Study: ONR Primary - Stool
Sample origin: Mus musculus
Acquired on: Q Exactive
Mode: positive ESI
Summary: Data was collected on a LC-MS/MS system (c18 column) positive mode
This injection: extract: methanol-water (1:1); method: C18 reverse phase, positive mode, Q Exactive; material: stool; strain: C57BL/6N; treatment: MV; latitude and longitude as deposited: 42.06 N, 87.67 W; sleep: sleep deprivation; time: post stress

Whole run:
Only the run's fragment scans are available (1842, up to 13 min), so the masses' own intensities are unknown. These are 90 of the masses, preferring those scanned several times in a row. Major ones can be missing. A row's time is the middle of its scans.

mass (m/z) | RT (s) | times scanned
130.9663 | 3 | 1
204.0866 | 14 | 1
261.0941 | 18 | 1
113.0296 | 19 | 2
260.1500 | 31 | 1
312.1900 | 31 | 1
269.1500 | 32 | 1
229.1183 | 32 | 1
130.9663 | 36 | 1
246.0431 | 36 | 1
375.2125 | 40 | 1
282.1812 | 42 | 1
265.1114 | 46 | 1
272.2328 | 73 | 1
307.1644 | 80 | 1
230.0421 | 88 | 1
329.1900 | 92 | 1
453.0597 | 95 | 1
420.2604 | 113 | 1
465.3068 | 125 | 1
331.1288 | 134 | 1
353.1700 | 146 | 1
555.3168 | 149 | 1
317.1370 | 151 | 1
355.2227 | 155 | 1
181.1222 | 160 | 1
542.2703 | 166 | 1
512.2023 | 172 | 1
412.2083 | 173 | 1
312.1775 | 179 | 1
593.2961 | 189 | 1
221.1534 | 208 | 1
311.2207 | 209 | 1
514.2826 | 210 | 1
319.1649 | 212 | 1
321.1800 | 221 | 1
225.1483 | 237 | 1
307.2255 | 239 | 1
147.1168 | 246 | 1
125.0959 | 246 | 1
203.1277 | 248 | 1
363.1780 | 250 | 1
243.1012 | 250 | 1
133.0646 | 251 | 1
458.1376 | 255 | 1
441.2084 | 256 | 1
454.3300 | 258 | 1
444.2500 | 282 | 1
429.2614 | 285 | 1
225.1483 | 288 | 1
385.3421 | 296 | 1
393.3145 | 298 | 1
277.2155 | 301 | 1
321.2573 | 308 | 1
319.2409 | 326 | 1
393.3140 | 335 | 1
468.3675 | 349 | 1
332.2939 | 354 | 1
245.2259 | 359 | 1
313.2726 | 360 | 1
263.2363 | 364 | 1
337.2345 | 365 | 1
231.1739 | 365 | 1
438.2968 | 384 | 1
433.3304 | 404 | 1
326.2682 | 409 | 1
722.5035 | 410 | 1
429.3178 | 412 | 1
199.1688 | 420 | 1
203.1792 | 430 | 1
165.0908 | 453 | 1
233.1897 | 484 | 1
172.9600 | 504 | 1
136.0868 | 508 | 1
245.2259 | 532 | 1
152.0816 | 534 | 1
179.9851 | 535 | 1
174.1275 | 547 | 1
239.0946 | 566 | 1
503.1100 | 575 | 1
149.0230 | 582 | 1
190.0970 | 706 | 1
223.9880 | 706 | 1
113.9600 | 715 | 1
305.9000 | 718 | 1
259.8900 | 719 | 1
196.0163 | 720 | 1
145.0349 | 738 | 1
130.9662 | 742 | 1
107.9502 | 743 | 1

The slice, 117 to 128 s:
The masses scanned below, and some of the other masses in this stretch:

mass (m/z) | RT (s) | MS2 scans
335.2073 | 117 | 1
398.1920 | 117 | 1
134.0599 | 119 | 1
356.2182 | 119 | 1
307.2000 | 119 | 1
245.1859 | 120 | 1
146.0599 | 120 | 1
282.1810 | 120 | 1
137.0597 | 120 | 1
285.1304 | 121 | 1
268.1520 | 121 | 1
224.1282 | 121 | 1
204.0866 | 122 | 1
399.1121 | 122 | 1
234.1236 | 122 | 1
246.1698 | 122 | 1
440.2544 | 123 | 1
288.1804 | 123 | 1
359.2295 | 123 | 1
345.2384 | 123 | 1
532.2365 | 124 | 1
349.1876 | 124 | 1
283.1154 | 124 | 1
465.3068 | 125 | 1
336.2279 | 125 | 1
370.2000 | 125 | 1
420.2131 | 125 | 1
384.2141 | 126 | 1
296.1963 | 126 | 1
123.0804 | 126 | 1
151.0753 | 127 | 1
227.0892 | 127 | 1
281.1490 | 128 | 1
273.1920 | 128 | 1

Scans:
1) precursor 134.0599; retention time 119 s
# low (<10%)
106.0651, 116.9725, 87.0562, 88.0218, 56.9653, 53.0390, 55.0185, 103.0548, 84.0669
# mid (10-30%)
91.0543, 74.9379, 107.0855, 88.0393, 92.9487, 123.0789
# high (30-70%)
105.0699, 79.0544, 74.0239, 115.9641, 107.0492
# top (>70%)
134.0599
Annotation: Tentative composition C8H8NO+.

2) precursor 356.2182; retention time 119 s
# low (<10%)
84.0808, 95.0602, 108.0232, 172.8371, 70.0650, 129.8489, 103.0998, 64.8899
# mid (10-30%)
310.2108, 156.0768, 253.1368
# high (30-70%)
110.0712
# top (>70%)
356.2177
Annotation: Tentative composition C17H30N3O5+. This scan alone may not settle the call. (p = 0.87).
Peak assignments: m/z 70.0650 C4H8N+; m/z 84.0808 C5H10N+; m/z 95.0602 C5H7N2+; m/z 110.0712 C5H8N3+; m/z 156.0768 C6H10N3O2+; m/z 310.2108 C16H28N3O3+ (CH2O2 lost); m/z 356.2177 C17H30N3O5+ (precursor)

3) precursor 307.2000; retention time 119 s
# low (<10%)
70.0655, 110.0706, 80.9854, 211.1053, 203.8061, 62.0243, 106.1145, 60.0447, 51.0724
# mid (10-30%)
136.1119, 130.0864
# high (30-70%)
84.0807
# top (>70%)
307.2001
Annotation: By mass alone: 136.1119 C9H14N+, 130.0864 C6H12NO2+, 84.0807 C5H10N+, 70.0655 C4H8N+, 60.0447 C2H6NO+. Formula candidates: C17H27N2O3+ 0.39. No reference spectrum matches.

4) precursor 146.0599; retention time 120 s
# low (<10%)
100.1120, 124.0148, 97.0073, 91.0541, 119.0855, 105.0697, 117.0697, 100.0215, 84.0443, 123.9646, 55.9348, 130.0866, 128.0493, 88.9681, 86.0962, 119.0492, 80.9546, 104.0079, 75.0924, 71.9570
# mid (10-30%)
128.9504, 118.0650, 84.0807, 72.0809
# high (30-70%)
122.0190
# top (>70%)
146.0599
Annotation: Ion formula C9H8NO+; adduct and structure open. This scan alone may not settle the call.

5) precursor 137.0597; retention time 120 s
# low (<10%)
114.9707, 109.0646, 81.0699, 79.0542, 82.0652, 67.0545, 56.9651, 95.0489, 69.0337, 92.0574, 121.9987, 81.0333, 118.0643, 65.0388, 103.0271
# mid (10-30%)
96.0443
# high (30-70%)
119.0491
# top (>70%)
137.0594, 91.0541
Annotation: Tentatively Phenylacetic acid, O=C(O)Cc1ccccc1 (C8H8O2, [M+H]+). (p = 0.61).
Peak assignments: m/z 79.0542 C6H7+ (C2H2O2 lost); m/z 81.0699 C6H9+ (C2O2 lost); m/z 91.0541 C7H7+ (CH2O2 lost); m/z 109.0646 C7H9O+ (CO lost); m/z 119.0491 C8H7O+ (H2O lost); m/z 137.0594 C8H9O2+ (precursor)
Possible structures for C8H8O2 [M+H]+ (probability): 0.61 Phenylacetic acid, O=C(O)Cc1ccccc1; 0.03 2'-Hydroxyacetophenone, CC(=O)c1ccccc1O; 0.36 other

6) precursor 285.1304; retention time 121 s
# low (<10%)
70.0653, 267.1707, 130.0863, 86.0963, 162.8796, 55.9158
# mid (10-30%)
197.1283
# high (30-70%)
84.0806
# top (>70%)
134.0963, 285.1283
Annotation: By mass alone: 134.0963 C9H12N+, 130.0863 C6H12NO2+, 86.0963 C5H12N+, 84.0806 C5H10N+, 70.0653 C4H8N+. No formula scored well. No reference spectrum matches.

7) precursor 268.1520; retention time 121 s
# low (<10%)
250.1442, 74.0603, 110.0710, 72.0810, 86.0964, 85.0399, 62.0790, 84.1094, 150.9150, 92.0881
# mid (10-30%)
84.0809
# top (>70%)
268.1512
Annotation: Ion formula C12H23NNaO4+; adduct and structure open. Another ion of the same compound would help confirm this. (p = 0.98).
Peak assignments: m/z 72.0810 C4H10N+; m/z 74.0603 C3H8NO+; m/z 84.0809 C5H10N+; m/z 86.0964 C5H12N+; m/z 268.1512 C12H23NNaO4+ (precursor)

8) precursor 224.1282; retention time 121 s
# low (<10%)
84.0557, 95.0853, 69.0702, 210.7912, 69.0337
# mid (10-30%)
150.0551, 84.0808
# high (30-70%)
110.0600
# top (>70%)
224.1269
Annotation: Tentative composition C12H18NO3+. (p = 0.68).
Peak assignments: m/z 69.0337 C4H5O+; m/z 69.0702 C5H9+; m/z 84.0808 C5H10N+; m/z 95.0853 C7H11+; m/z 110.0600 C6H8NO+; m/z 150.0551 C8H8NO2+ (C4H10O lost); m/z 224.1269 C12H18NO3+ (precursor)

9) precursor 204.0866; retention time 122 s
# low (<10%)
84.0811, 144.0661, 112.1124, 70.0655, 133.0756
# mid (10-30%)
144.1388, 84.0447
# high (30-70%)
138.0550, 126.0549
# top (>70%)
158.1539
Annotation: Ion formula C8H14NO5+; adduct and structure open. Some main peaks are unassigned, so the spectrum may be mixed.

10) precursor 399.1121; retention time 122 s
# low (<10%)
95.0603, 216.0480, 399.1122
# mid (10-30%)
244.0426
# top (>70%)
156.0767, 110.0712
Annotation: By mass alone: 156.0767 C6H10N3O2+, 110.0712 C5H8N3+, 95.0603 C5H7N2+. Formula candidates: C19H19N4O4S+ 0.29. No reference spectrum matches.

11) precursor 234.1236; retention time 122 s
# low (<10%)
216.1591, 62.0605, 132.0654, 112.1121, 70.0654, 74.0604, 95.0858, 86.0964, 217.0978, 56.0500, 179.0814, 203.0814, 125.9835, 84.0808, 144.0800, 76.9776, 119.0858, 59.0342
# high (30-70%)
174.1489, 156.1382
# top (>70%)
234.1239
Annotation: Tentative composition C12H16N3O2+. The call may need more than this one scan.

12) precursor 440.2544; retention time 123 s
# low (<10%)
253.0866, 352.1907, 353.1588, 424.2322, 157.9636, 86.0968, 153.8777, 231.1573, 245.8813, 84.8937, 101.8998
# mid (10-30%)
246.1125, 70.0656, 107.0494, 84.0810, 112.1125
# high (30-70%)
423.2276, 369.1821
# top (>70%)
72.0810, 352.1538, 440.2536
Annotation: Losses from the precursor: NH3 to 423.2276. Formula candidates: C25H34N3O4+ 0.84; C20H39N3NaO4S+ 0.16. If C25H34N3O4+: fragment formulas: 423.2276 C25H31N2O4+, 369.1821 C21H25N2O4+, 352.1907 C22H26NO3+, 352.1538 C21H22NO4+, 253.0866 C16H13O3+, 246.1125 C14H16NO3+, 112.1125 C7H14N+, 107.0494 C7H7O+, 84.0810 C5H10N+, 72.0810 C4H10N+, 70.0656 C4H8N+. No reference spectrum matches.

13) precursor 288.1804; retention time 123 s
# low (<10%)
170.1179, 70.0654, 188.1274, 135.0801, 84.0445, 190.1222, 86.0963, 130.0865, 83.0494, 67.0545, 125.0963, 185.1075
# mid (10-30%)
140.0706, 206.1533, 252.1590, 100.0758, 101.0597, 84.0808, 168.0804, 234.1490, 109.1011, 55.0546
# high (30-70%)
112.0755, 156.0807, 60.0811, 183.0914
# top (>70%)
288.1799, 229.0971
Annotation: Ion C14H26NO5+, likely [M+H]+ of C14H25NO5; structure open. This scan alone may not settle the call. (p = 0.82).
Peak assignments: m/z 55.0546 C4H7+; m/z 60.0811 C3H10N+; m/z 67.0545 C5H7+; m/z 70.0654 C4H8N+; m/z 83.0494 C5H7O+; m/z 84.0445 C4H6NO+; m/z 84.0808 C5H10N+; m/z 86.0963 C5H12N+; m/z 100.0758 C5H10NO+; m/z 101.0597 C5H9O2+; m/z 109.1011 C8H13+; m/z 112.0755 C6H10NO+; m/z 130.0865 C6H12NO2+; m/z 135.0801 C9H11O+; m/z 140.0706 C7H10NO2+; m/z 156.0807 C11H10N+; m/z 170.1179 C9H16NO2+; m/z 188.1274 C9H18NO3+; m/z 190.1222 C12H16NO+; m/z 206.1533 C13H20NO+; m/z 234.1490 C14H20NO2+ (3 H2O lost); m/z 252.1590 C14H22NO3+ (2 H2O lost); m/z 288.1799 C14H26NO5+ (precursor)

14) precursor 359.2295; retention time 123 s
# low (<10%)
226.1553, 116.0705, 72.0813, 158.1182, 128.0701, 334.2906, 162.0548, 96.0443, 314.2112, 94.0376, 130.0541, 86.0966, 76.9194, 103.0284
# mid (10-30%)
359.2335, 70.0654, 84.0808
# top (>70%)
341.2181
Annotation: Ion C16H31N4O5+, likely [M+H]+ of C16H30N4O5; structure open. This scan alone may not settle the call. (p = 0.71).
Peak assignments: m/z 70.0654 C4H8N+; m/z 72.0813 C4H10N+; m/z 84.0808 C5H10N+; m/z 96.0443 C5H6NO+; m/z 116.0705 C5H10NO2+; m/z 128.0701 C6H10NO2+; m/z 158.1182 C8H16NO2+; m/z 162.0548 C9H8NO2+; m/z 226.1553 C11H20N3O2+; m/z 341.2181 C16H29N4O4+ (H2O lost)
Possible structures for C16H30N4O5 [M+H]+ (probability): 0.21 Gln-Val-Leu, CC(C)CC(NC(=O)C(NC(=O)C(N)CCC(N)=O)C(C)C)C(=O)O; 0.07 Gln-Val-Ile, CCC(C)C(NC(=O)C(NC(=O)C(N)CCC(N)=O)C(C)C)C(=O)O; 0.72 other

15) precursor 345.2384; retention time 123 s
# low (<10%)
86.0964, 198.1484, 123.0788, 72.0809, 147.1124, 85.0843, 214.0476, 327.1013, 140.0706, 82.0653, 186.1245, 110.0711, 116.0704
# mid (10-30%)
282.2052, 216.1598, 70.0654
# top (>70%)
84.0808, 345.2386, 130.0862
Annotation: Ion C17H33N2O5+, likely [M+H]+ of C17H32N2O5; structure open. (p = 0.82).
Peak assignments: m/z 70.0654 C4H8N+; m/z 84.0808 C5H10N+; m/z 86.0964 C5H12N+; m/z 130.0862 C6H12NO2+; m/z 216.1598 C11H22NO3+; m/z 282.2052 C16H28NO3+ (CH5NO2 lost); m/z 345.2386 C17H33N2O5+ (precursor)
Possible structures for C17H32N2O5 [M+H]+ (probability): 0.15 NCCCCC(NC(=O)CCCCCCCCCC(=O)O)C(=O)O (in silico); 0.85 other

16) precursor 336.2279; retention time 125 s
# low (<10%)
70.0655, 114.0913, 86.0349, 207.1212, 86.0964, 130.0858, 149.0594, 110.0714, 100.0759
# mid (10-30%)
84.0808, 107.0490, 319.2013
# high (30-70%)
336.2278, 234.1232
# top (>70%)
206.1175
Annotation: Ion C18H30N3O3+, likely [M+H]+ of C18H29N3O3; structure open. This scan alone may not settle the call. (p = 0.90).
Peak assignments: m/z 70.0655 C4H8N+; m/z 84.0808 C5H10N+; m/z 107.0490 C7H7O+; m/z 114.0913 C6H12NO+; m/z 206.1175 C12H16NO2+; m/z 234.1232 C12H16N3O2+; m/z 319.2013 C18H27N2O3+ (NH3 lost); m/z 336.2278 C18H30N3O3+ (precursor)
Possible structures for C18H29N3O3 [M+H]+ (probability): 0.20 CC(=O)NCCCCNCCCNC(=O)CCc1ccc(O)cc1 (in silico); 0.80 other

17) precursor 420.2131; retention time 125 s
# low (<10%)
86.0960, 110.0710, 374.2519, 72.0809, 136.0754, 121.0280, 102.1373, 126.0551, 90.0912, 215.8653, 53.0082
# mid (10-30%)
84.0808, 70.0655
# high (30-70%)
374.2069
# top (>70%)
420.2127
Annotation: Losses from the precursor: CH2O2 to 374.2069. By mass alone: 126.0551 C6H8NO2+, 110.0710 C5H8N3+, 90.0912 C4H12NO+, 86.0960 C5H12N+, 84.0808 C5H10N+, 72.0809 C4H10N+, 70.0655 C4H8N+. Formula candidates: C21H30N3O6+ 0.34; C24H31NNaO4+ 0.09. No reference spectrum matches.

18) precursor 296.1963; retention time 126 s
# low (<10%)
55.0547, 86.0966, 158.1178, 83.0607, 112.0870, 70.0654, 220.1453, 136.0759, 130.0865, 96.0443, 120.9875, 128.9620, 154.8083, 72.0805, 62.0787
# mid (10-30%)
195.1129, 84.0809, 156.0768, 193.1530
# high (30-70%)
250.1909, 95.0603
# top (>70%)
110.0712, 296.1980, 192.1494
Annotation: Ion formula C15H26N3O3+; adduct and structure open. (p = 1.00).
Peak assignments: m/z 55.0547 C4H7+; m/z 70.0654 C4H8N+; m/z 83.0607 C4H7N2+; m/z 84.0809 C5H10N+; m/z 86.0966 C5H12N+; m/z 95.0603 C5H7N2+; m/z 110.0712 C5H8N3+; m/z 112.0870 C5H10N3+; m/z 156.0768 C6H10N3O2+; m/z 158.1178 C8H16NO2+; m/z 192.1494 C11H18N3+; m/z 195.1129 C10H15N2O2+; m/z 250.1909 C14H24N3O+ (CH2O2 lost); m/z 296.1980 C15H26N3O3+ (precursor)

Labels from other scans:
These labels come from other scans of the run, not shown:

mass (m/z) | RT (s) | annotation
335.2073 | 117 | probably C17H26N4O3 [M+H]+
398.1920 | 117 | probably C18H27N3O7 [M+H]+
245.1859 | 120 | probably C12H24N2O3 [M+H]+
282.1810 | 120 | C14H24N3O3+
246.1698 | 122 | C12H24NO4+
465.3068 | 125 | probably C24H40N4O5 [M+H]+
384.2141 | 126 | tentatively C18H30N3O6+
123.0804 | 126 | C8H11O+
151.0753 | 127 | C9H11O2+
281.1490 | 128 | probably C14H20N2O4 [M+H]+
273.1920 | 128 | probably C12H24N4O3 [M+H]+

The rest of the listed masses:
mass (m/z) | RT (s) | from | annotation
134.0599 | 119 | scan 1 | tentatively C8H8NO+
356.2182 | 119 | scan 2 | tentatively C17H30N3O5+
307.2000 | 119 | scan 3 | not assigned
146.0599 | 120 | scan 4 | probably C9H8NO+
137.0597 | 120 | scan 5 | tentatively Phenylacetic acid, C8H8O2 [M+H]+
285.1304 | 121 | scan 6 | not assigned
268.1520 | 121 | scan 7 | probably C12H23NNaO4+
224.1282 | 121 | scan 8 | tentatively C12H18NO3+
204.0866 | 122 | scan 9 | probably C8H14NO5+ (the spectrum may be mixed)
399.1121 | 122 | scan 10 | not assigned
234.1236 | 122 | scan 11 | tentatively C12H16N3O2+
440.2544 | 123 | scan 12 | not assigned
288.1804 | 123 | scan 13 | probably C14H25NO5 [M+H]+
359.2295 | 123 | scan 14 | probably C16H30N4O5 [M+H]+
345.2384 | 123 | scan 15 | probably C17H32N2O5 [M+H]+
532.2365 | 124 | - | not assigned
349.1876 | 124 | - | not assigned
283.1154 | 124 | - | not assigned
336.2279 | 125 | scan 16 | probably C18H29N3O3 [M+H]+
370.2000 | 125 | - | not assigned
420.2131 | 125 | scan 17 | not assigned
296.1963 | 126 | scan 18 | C15H26N3O3+
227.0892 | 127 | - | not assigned